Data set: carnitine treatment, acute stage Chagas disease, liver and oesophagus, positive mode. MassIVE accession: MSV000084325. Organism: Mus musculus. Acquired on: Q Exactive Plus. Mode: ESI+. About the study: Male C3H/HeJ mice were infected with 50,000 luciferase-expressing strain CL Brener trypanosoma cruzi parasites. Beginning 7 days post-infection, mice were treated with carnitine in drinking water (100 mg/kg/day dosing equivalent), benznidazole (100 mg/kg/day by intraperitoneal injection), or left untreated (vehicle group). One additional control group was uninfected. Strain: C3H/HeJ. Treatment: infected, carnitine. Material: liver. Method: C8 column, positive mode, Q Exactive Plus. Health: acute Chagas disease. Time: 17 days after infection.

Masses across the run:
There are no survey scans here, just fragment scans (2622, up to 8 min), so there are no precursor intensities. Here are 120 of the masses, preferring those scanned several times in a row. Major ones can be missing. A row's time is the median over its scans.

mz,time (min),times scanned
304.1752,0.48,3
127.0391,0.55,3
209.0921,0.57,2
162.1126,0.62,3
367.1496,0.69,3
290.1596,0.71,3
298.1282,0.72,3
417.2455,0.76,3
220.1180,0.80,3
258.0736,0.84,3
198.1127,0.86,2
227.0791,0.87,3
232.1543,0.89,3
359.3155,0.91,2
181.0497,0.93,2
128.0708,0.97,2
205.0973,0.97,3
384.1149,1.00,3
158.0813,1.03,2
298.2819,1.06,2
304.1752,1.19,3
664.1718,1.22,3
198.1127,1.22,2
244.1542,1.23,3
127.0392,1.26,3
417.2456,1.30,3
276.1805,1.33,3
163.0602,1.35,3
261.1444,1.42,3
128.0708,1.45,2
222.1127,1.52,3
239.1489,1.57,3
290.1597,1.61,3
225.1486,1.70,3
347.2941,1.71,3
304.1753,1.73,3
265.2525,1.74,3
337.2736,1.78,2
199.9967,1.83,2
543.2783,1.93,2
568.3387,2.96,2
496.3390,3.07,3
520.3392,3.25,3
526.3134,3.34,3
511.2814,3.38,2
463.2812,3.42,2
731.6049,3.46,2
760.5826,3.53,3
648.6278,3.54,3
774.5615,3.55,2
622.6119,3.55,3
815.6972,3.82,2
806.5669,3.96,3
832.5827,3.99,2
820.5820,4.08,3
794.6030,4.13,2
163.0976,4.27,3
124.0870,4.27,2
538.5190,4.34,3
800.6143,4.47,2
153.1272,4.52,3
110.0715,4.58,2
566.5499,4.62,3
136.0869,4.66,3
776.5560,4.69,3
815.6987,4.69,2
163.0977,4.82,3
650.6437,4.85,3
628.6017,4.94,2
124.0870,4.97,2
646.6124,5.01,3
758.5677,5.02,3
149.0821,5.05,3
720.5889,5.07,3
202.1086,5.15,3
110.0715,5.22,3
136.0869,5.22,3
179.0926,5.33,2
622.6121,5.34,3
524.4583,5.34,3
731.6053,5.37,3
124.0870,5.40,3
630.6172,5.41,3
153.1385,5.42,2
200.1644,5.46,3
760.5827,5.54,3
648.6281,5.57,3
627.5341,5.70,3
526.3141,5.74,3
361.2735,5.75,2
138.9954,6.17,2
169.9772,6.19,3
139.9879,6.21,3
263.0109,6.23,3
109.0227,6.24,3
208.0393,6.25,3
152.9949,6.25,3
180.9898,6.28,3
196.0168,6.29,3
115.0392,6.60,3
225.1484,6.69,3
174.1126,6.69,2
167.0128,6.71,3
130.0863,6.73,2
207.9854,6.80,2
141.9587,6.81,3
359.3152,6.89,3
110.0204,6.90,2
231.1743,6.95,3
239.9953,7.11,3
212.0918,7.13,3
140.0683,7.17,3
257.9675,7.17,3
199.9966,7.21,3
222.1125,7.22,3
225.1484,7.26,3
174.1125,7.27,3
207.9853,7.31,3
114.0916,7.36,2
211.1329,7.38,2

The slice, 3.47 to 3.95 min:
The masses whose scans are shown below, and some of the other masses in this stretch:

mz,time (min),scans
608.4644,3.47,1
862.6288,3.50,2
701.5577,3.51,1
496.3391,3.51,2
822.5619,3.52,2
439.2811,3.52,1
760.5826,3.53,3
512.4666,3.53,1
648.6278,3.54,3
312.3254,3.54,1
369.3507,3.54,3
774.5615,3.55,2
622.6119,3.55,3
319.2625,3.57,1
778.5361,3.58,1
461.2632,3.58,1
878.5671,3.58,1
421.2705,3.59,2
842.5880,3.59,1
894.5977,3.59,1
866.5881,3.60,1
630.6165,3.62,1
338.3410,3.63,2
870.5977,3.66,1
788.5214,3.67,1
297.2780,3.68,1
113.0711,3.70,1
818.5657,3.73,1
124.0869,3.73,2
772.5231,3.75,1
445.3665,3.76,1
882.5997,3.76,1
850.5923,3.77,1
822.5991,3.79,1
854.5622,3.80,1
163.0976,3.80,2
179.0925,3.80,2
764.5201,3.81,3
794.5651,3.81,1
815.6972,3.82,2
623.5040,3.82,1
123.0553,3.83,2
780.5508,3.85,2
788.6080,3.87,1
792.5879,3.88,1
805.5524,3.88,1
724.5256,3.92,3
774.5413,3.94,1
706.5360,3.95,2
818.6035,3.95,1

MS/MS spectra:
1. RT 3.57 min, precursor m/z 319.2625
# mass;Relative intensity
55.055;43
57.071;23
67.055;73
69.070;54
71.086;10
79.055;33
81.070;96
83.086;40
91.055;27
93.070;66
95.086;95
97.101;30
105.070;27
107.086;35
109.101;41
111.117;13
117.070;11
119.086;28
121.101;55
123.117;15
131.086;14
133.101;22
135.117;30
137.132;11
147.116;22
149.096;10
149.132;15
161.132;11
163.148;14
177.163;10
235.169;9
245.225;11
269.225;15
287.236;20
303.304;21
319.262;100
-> A weak lead: FA 20:3;O methyl ester, C21H36O3, [M+H-H2O]+.
Fragment ions: m/z 319.262 C21H35O2+ precursor; m/z 287.236 C20H31O+ (CH4O lost); m/z 235.169 C15H23O2+ (C6H12 lost); m/z 177.163 C13H21+; m/z 163.148 C12H19+; m/z 161.132 C12H17+; m/z 149.132 C11H17+; m/z 149.096 C10H13O+; m/z 147.116 C11H15+; m/z 137.132 C10H17+; m/z 135.117 C10H15+; m/z 133.101 C10H13+; m/z 131.086 C10H11+; m/z 123.117 C9H15+; m/z 121.101 C9H13+; m/z 119.086 C9H11+; m/z 117.070 C9H9+; m/z 111.117 C8H15+; m/z 109.101 C8H13+; m/z 107.086 C8H11+; m/z 105.070 C8H9+; m/z 97.101 C7H13+; m/z 95.086 C7H11+; m/z 93.070 C7H9+; m/z 91.055 C7H7+; m/z 83.086 C6H11+; m/z 81.070 C6H9+; m/z 79.055 C6H7+; m/z 71.086 C5H11+; m/z 69.070 C5H9+; m/z 67.055 C5H7+; m/z 57.071 C4H9+; m/z 55.055 C4H7+

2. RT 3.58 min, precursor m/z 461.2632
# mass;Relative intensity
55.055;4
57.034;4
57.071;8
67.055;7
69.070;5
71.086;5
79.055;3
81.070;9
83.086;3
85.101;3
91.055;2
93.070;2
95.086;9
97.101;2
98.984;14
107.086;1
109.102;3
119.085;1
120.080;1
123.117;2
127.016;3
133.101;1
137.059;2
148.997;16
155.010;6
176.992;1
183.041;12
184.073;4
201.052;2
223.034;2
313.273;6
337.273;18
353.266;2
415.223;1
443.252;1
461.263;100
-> Tentatively CCCCCCCCCCCCCCCC(=O)OCC(O)COP(=O)(O)OCC or a related isomer (C21H43O7P, [M+Na]+). Class: Glycerophospholipids.
Fragment ions: m/z 461.263 C21H43NaO7P+ precursor; m/z 415.223 C19H37NaO6P+ (C2H6O lost); m/z 353.266 C19H38NaO4+; m/z 337.273 C19H38NaO3+; m/z 313.273 C19H37O3+; m/z 223.034 C5H13NaO6P+; m/z 148.997 C2H7NaO4P+; m/z 137.059 C8H9O2+; m/z 133.101 C10H13+; m/z 123.117 C9H15+; m/z 119.085 C9H11+; m/z 109.102 C8H13+; m/z 107.086 C8H11+; m/z 97.101 C7H13+; m/z 95.086 C7H11+; m/z 93.070 C7H9+; m/z 91.055 C7H7+; m/z 85.101 C6H13+; m/z 83.086 C6H11+; m/z 81.070 C6H9+; m/z 79.055 C6H7+; m/z 71.086 C5H11+; m/z 69.070 C5H9+; m/z 67.055 C5H7+; m/z 57.071 C4H9+; m/z 57.034 C3H5O+; m/z 55.055 C4H7+

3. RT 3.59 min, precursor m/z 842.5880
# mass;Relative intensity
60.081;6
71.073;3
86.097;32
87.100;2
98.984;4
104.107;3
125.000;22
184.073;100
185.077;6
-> A weak lead: PC 38:4;O2, C46H84NO10P, [M+H]+.
Fragment ions: m/z 184.073 C5H15NO4P+; m/z 125.000 C2H6O4P+; m/z 86.097 C5H12N+; m/z 60.081 C3H10N+

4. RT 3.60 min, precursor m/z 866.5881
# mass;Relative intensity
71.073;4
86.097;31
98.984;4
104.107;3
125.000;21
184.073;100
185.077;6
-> A weak lead: PC 40:6;O2, C48H84NO10P, [M+H]+.
Fragment ions: m/z 184.073 C5H15NO4P+; m/z 125.000 C2H6O4P+; m/z 86.097 C5H12N+

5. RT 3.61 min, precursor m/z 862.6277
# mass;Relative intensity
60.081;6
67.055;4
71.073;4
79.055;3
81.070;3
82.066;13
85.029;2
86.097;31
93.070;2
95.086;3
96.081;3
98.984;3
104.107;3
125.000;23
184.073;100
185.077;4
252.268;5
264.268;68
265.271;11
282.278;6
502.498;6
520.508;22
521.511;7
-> Fragments with one fitting formula: 86.097 C5H12N+, 82.066 C5H8N+, 60.081 C3H10N+.

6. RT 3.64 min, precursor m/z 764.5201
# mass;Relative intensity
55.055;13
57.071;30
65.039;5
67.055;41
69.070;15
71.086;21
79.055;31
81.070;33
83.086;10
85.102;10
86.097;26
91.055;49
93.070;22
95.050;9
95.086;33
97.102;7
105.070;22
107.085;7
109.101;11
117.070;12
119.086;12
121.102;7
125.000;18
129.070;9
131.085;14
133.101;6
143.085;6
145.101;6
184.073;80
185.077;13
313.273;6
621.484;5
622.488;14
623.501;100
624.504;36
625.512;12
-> Best ion formula, uncertain: C43H75NO8P+. Class: Glycerophospholipids.
Fragment ions: m/z 621.484 C34H70O7P+; m/z 313.273 C19H37O3+; m/z 184.073 C5H15NO4P+; m/z 145.101 C11H13+; m/z 143.085 C11H11+; m/z 133.101 C10H13+; m/z 131.085 C10H11+; m/z 129.070 C10H9+; m/z 125.000 C2H6O4P+; m/z 121.102 C9H13+; m/z 119.086 C9H11+; m/z 117.070 C9H9+; m/z 109.101 C8H13+; m/z 107.085 C8H11+; m/z 105.070 C8H9+; m/z 97.102 C7H13+; m/z 95.086 C7H11+; m/z 95.050 C6H7O+; m/z 93.070 C7H9+; m/z 91.055 C7H7+; m/z 86.097 C5H12N+; m/z 85.102 C6H13+; m/z 83.086 C6H11+; m/z 81.070 C6H9+; m/z 79.055 C6H7+; m/z 71.086 C5H11+; m/z 69.070 C5H9+; m/z 67.055 C5H7+; m/z 65.039 C5H5+; m/z 57.071 C4H9+; m/z 55.055 C4H7+

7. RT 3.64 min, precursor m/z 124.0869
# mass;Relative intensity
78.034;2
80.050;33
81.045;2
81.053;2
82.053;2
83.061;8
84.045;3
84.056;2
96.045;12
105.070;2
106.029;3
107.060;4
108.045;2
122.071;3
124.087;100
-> Ion C6H10N3+, likely [M+H]+ of C6H9N3; structure open.
Fragment ions: m/z 124.087 C6H10N3+ precursor; m/z 107.060 C6H7N2+ (NH3 lost); m/z 84.056 C3H6N3+ (C3H4 lost); m/z 83.061 C4H7N2+ (C2H3N lost); m/z 81.045 C4H5N2+ (C2H5N lost); m/z 80.050 C5H6N+ (CH4N2 lost); m/z 78.034 C5H4N+ (CH6N2 lost)
Candidates for C6H9N3 [M+H]+, with the chance of each: 30% 2-amino-4,6-dimethylpyrimidine, Cc1cc(C)nc(N)n1; 6% 2,5-dimethylpyrimidin-4-amine, Cc1ncc(C)c(N)n1; 4% benzene-1,3,5-triamine, Nc1cc(N)cc(N)c1; 60% other

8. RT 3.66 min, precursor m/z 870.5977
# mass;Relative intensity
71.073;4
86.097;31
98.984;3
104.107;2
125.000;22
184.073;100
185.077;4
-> Best ion formula, uncertain: C51H85NO8P+. Class: Glycerophospholipids.
Fragment ions: m/z 184.073 C5H15NO4P+; m/z 125.000 C2H6O4P+; m/z 86.097 C5H12N+

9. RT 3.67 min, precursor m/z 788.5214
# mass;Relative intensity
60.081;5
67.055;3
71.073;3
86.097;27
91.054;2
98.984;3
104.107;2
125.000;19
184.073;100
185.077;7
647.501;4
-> Ion formula C45H75NO8P+; adduct and structure open. Class: Glycerophospholipids. A better scan would help confirm this.
Fragment ions: m/z 184.073 C5H15NO4P+; m/z 125.000 C2H6O4P+; m/z 86.097 C5H12N+; m/z 60.081 C3H10N+

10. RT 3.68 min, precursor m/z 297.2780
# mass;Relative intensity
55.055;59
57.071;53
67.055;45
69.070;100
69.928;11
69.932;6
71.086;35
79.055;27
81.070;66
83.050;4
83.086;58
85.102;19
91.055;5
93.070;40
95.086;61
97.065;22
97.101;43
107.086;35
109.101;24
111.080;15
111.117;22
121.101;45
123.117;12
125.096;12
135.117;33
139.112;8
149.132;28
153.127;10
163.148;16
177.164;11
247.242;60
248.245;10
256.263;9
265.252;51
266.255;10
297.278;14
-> A weak lead: FA 18:1 methyl ester, C19H36O2, [M+H]+.
Fragment ions: m/z 297.278 C19H37O2+ precursor; m/z 265.252 C18H33O+ (CH4O lost); m/z 247.242 C18H31+; m/z 163.148 C12H19+; m/z 153.127 C10H17O+; m/z 149.132 C11H17+; m/z 139.112 C9H15O+; m/z 135.117 C10H15+; m/z 125.096 C8H13O+; m/z 123.117 C9H15+; m/z 121.101 C9H13+; m/z 111.117 C8H15+; m/z 111.080 C7H11O+; m/z 109.101 C8H13+; m/z 107.086 C8H11+; m/z 97.101 C7H13+; m/z 97.065 C6H9O+; m/z 95.086 C7H11+; m/z 93.070 C7H9+; m/z 91.055 C7H7+; m/z 85.102 C6H13+; m/z 83.086 C6H11+; m/z 83.050 C5H7O+; m/z 81.070 C6H9+; m/z 79.055 C6H7+; m/z 71.086 C5H11+; m/z 69.070 C5H9+; m/z 67.055 C5H7+; m/z 57.071 C4H9+; m/z 55.055 C4H7+

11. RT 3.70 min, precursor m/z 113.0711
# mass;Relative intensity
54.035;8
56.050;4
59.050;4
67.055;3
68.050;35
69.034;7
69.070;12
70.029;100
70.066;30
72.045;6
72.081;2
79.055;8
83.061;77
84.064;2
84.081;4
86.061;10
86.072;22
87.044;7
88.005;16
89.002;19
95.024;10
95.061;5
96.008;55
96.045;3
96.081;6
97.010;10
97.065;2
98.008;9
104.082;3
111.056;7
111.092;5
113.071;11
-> Ion C5H9N2O+, likely [M+H]+ of C5H8N2O; structure open.
Fragment ions: m/z 113.071 C5H9N2O+ precursor; m/z 95.061 C5H7N2+ (H2O lost); m/z 86.061 C4H8NO+ (HCN lost); m/z 83.061 C4H7N2+ (CH2O lost); m/z 72.045 C3H6NO+ (C2H3N lost); m/z 70.066 C4H8N+ (HNCO lost); m/z 70.029 C3H4NO+ (C2H5N lost); m/z 69.034 C4H5O+ (CH4N2 lost); m/z 68.050 C4H6N+ (CH3NO lost); m/z 54.035 C3H4N+ (C2H5NO lost)

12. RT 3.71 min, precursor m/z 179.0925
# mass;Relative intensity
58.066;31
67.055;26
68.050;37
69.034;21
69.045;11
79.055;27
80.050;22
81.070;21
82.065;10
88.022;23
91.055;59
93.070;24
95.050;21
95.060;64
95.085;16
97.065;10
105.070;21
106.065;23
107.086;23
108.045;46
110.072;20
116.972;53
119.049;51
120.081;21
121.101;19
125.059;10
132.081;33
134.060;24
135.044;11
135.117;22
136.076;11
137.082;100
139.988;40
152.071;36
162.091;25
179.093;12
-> Best ion formula, uncertain: C8H11N4O+.
Fragment ions: m/z 179.093 C8H11N4O+ precursor; m/z 162.091 C8H10N4+•; m/z 137.082 C6H9N4+ (C2H2O lost); m/z 110.072 C5H8N3+ (C3H3NO lost); m/z 108.045 C6H6NO+ (C2H5N3 lost); m/z 106.065 C7H8N+ (CH3N3O lost); m/z 95.060 C5H7N2+ (C3H4N2O lost); m/z 95.050 C6H7O+ (C2H4N4 lost); m/z 82.065 C5H8N+ (C3H3N3O lost); m/z 81.070 C6H9+ (C2H2N4O lost); m/z 80.050 C5H6N+ (C3H5N3O lost); m/z 79.055 C6H7+; m/z 69.045 C3H5N2+; m/z 69.034 C4H5O+; m/z 68.050 C4H6N+; m/z 67.055 C5H7+; m/z 58.066 C3H8N+
Candidates for C8H10N4O [M+H]+, with the chance of each: 5% Cc1nc(N)nc2c1CCC(=O)N2; 4% CC(=O)Nc1c(C#N)c(C)nn1C (in silico); 4% Cc1nc2n(n1)C=C(C=O)C(C)N2; 87% other

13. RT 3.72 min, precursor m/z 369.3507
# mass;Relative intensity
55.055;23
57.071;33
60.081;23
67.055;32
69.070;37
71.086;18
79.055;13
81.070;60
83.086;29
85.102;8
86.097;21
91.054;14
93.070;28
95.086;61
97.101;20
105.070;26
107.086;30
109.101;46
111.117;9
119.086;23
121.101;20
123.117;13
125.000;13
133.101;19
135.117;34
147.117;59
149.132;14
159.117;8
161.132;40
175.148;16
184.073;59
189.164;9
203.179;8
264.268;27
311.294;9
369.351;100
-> Fragments with one fitting formula: 161.132 C12H17+, 159.117 C12H15+, 149.132 C11H17+, 147.117 C11H15+, 135.117 C10H15+, 133.101 C10H13+, 123.117 C9H15+, 121.101 C9H13+, 119.086 C9H11+, 111.117 C8H15+, 109.101 C8H13+, 107.086 C8H11+, 105.070 C8H9+, 97.101 C7H13+, 95.086 C7H11+, 93.070 C7H9+, 91.054 C7H7+, 86.097 C5H12N+, 85.102 C6H13+, 83.086 C6H11+, 81.070 C6H9+, 79.055 C6H7+, 71.086 C5H11+, 69.070 C5H9+, 67.055 C5H7+, 60.081 C3H10N+, 57.071 C4H9+, 55.055 C4H7+. Often a marker: 91.054 (benzyl or tropylium); isomers are possible.

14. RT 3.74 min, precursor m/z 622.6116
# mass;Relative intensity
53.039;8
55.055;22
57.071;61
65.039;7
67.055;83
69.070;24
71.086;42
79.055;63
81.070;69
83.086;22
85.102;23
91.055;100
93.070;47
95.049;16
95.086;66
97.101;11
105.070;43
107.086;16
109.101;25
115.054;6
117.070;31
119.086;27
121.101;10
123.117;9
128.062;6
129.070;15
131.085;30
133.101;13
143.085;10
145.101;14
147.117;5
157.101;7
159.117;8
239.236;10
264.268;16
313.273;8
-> Ion C40H80NO3+, likely [M+H]+ of C40H79NO3; structure open.
Fragment ions: m/z 264.268 C18H34N+; m/z 239.236 C16H31O+; m/z 159.117 C12H15+; m/z 157.101 C12H13+; m/z 147.117 C11H15+; m/z 145.101 C11H13+; m/z 143.085 C11H11+; m/z 133.101 C10H13+; m/z 131.085 C10H11+; m/z 129.070 C10H9+; m/z 123.117 C9H15+; m/z 121.101 C9H13+; m/z 119.086 C9H11+; m/z 117.070 C9H9+; m/z 115.054 C9H7+; m/z 109.101 C8H13+; m/z 107.086 C8H11+; m/z 105.070 C8H9+; m/z 97.101 C7H13+; m/z 95.086 C7H11+; m/z 95.049 C6H7O+; m/z 93.070 C7H9+; m/z 91.055 C7H7+; m/z 85.102 C6H13+; m/z 83.086 C6H11+; m/z 81.070 C6H9+; m/z 79.055 C6H7+; m/z 71.086 C5H11+; m/z 69.070 C5H9+; m/z 67.055 C5H7+; m/z 65.039 C5H5+; m/z 57.071 C4H9+; m/z 55.055 C4H7+; m/z 53.039 C4H5+

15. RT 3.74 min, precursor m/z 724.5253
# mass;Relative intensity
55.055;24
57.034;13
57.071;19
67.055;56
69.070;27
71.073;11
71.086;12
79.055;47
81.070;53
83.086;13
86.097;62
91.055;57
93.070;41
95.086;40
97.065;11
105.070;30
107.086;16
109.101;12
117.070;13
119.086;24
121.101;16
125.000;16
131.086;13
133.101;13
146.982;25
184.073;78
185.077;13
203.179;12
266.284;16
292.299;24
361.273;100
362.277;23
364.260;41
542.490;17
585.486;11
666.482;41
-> Best ion formula, uncertain: C41H75NO7P+.
Fragment ions: m/z 364.260 C18H39NO4P+; m/z 361.273 C23H37O3+; m/z 292.299 C20H38N+; m/z 266.284 C18H36N+; m/z 203.179 C15H23+; m/z 184.073 C5H15NO4P+; m/z 133.101 C10H13+; m/z 131.086 C10H11+; m/z 125.000 C2H6O4P+; m/z 121.101 C9H13+; m/z 119.086 C9H11+; m/z 117.070 C9H9+; m/z 109.101 C8H13+; m/z 107.086 C8H11+; m/z 105.070 C8H9+; m/z 97.065 C6H9O+; m/z 95.086 C7H11+; m/z 93.070 C7H9+; m/z 91.055 C7H7+; m/z 86.097 C5H12N+; m/z 83.086 C6H11+; m/z 81.070 C6H9+; m/z 79.055 C6H7+; m/z 71.086 C5H11+; m/z 69.070 C5H9+; m/z 67.055 C5H7+; m/z 57.071 C4H9+; m/z 57.034 C3H5O+; m/z 55.055 C4H7+

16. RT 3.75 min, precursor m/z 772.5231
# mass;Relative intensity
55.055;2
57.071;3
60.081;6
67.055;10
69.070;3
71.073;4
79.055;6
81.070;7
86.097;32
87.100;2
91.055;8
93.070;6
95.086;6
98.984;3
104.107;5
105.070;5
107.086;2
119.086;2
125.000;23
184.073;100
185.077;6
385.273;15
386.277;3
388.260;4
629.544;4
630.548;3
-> Best ion formula, uncertain: C45H75NO7P+. This ion alone may not settle the call.
Fragment ions: m/z 388.260 C20H39NO4P+; m/z 184.073 C5H15NO4P+; m/z 125.000 C2H6O4P+; m/z 105.070 C8H9+; m/z 104.107 C5H14NO+; m/z 95.086 C7H11+; m/z 93.070 C7H9+; m/z 91.055 C7H7+; m/z 86.097 C5H12N+; m/z 81.070 C6H9+; m/z 79.055 C6H7+; m/z 67.055 C5H7+; m/z 60.081 C3H10N+

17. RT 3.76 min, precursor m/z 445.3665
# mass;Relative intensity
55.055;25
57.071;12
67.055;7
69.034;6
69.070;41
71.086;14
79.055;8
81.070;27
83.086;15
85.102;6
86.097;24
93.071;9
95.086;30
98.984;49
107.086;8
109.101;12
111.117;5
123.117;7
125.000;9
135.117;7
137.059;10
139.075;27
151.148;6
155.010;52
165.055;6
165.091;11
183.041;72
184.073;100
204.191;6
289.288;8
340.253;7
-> Fragments with one fitting formula: 135.117 C10H15+, 123.117 C9H15+, 111.117 C8H15+, 109.101 C8H13+, 107.086 C8H11+, 95.086 C7H11+, 93.071 C7H9+, 86.097 C5H12N+, 85.102 C6H13+, 83.086 C6H11+, 81.070 C6H9+, 79.055 C6H7+, 71.086 C5H11+, 69.070 C5H9+, 69.034 C4H5O+, 67.055 C5H7+, 57.071 C4H9+, 55.055 C4H7+.

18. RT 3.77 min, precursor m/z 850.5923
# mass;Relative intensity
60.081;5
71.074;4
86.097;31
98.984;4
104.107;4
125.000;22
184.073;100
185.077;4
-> A weak lead: PC 40:6;O, C48H84NO9P, [M+H]+.
Fragment ions: m/z 184.073 C5H15NO4P+; m/z 125.000 C2H6O4P+; m/z 86.097 C5H12N+; m/z 60.081 C3H10N+

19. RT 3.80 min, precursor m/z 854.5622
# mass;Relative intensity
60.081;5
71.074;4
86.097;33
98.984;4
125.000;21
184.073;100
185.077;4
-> Best ion formula, uncertain: C48H82NNaO8P+. This ion alone may not settle the call.
Fragment ions: m/z 86.097 C5H12N+; m/z 60.081 C3H10N+

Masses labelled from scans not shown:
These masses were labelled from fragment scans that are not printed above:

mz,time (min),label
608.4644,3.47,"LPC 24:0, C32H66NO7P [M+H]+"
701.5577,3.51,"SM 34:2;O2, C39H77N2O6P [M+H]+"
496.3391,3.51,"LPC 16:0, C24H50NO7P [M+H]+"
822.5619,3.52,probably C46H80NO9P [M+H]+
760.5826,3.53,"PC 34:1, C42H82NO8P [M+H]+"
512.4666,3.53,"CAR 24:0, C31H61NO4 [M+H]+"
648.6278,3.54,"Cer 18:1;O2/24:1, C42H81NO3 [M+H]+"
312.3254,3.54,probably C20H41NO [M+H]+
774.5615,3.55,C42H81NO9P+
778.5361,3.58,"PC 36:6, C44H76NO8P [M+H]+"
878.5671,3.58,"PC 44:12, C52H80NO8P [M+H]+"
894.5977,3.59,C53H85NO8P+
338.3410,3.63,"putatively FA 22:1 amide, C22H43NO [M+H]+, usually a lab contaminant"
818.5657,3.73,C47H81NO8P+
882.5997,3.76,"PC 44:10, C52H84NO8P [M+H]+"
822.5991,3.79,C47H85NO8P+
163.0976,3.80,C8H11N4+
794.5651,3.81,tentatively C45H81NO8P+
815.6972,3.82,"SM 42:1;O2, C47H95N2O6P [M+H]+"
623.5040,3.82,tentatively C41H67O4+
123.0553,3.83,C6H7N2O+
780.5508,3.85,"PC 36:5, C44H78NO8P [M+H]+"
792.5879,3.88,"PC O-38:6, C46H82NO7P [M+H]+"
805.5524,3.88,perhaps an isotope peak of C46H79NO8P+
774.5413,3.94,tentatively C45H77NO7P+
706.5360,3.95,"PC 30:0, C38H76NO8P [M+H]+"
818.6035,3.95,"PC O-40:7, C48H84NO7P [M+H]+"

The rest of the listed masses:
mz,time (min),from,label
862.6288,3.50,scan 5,not assigned
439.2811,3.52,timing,probably [M+H]+ of the molecule that gives 461.2632 (tentatively CCCCCCCCCCCCCCCC(=O)OCC(O)COP(=O)(O)OCC or an isomer)
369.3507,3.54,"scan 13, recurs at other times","not assigned (perhaps background, or a peak's tail)"
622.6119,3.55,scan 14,probably C40H79NO3 [M+H]+
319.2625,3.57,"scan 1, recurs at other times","tentatively FA 20:3;O methyl ester, C21H36O3 [M+H-H2O]+ (perhaps background, or a peak's tail)"
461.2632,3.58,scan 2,"tentatively CCCCCCCCCCCCCCCC(=O)OCC(O)COP(=O)(O)OCC or an isomer, C21H43O7P [M+Na]+"
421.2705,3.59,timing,probably [M+H-H2O]+ of the molecule that gives 461.2632 (tentatively CCCCCCCCCCCCCCCC(=O)OCC(O)COP(=O)(O)OCC or an isomer)
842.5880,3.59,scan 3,"tentatively PC 38:4;O2, C46H84NO10P [M+H]+"
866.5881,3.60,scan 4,"tentatively PC 40:6;O2, C48H84NO10P [M+H]+"
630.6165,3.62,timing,probably [M+H-H2O]+ of the molecule that gives 648.6278 (Cer 18:1;O2/24:1)
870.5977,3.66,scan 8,tentatively C51H85NO8P+
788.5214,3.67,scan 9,probably C45H75NO8P+
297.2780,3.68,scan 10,"tentatively FA 18:1 methyl ester, C19H36O2 [M+H]+"
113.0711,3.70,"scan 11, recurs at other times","probably C5H8N2O [M+H]+ (perhaps background, or a peak's tail)"
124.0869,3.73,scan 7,probably C6H9N3 [M+H]+
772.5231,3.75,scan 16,tentatively C45H75NO7P+
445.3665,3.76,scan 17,not assigned
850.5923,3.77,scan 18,"tentatively PC 40:6;O, C48H84NO9P [M+H]+"
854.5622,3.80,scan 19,tentatively C48H82NNaO8P+
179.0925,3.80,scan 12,tentatively C8H11N4O+
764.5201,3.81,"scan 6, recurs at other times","tentatively C43H75NO8P+ (perhaps background, or a peak's tail)"
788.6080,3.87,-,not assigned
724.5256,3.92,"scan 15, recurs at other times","tentatively C41H75NO7P+ (perhaps background, or a peak's tail)"

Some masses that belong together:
- At 3.54 min, 2 masses probably come from one molecule, Cer 18:1;O2/24:1 (C42H81NO3): 648.6278 [M+H]+ and 630.6165 [M+H-H2O]+.
- At 3.58 min, 3 masses probably come from one molecule, tentatively CCCCCCCCCCCCCCCC(=O)OCC(O)COP(=O)(O)OCC or an isomer (C21H43O7P): 461.2632 [M+Na]+, 439.2811 [M+H]+ and 421.2705 [M+H-H2O]+.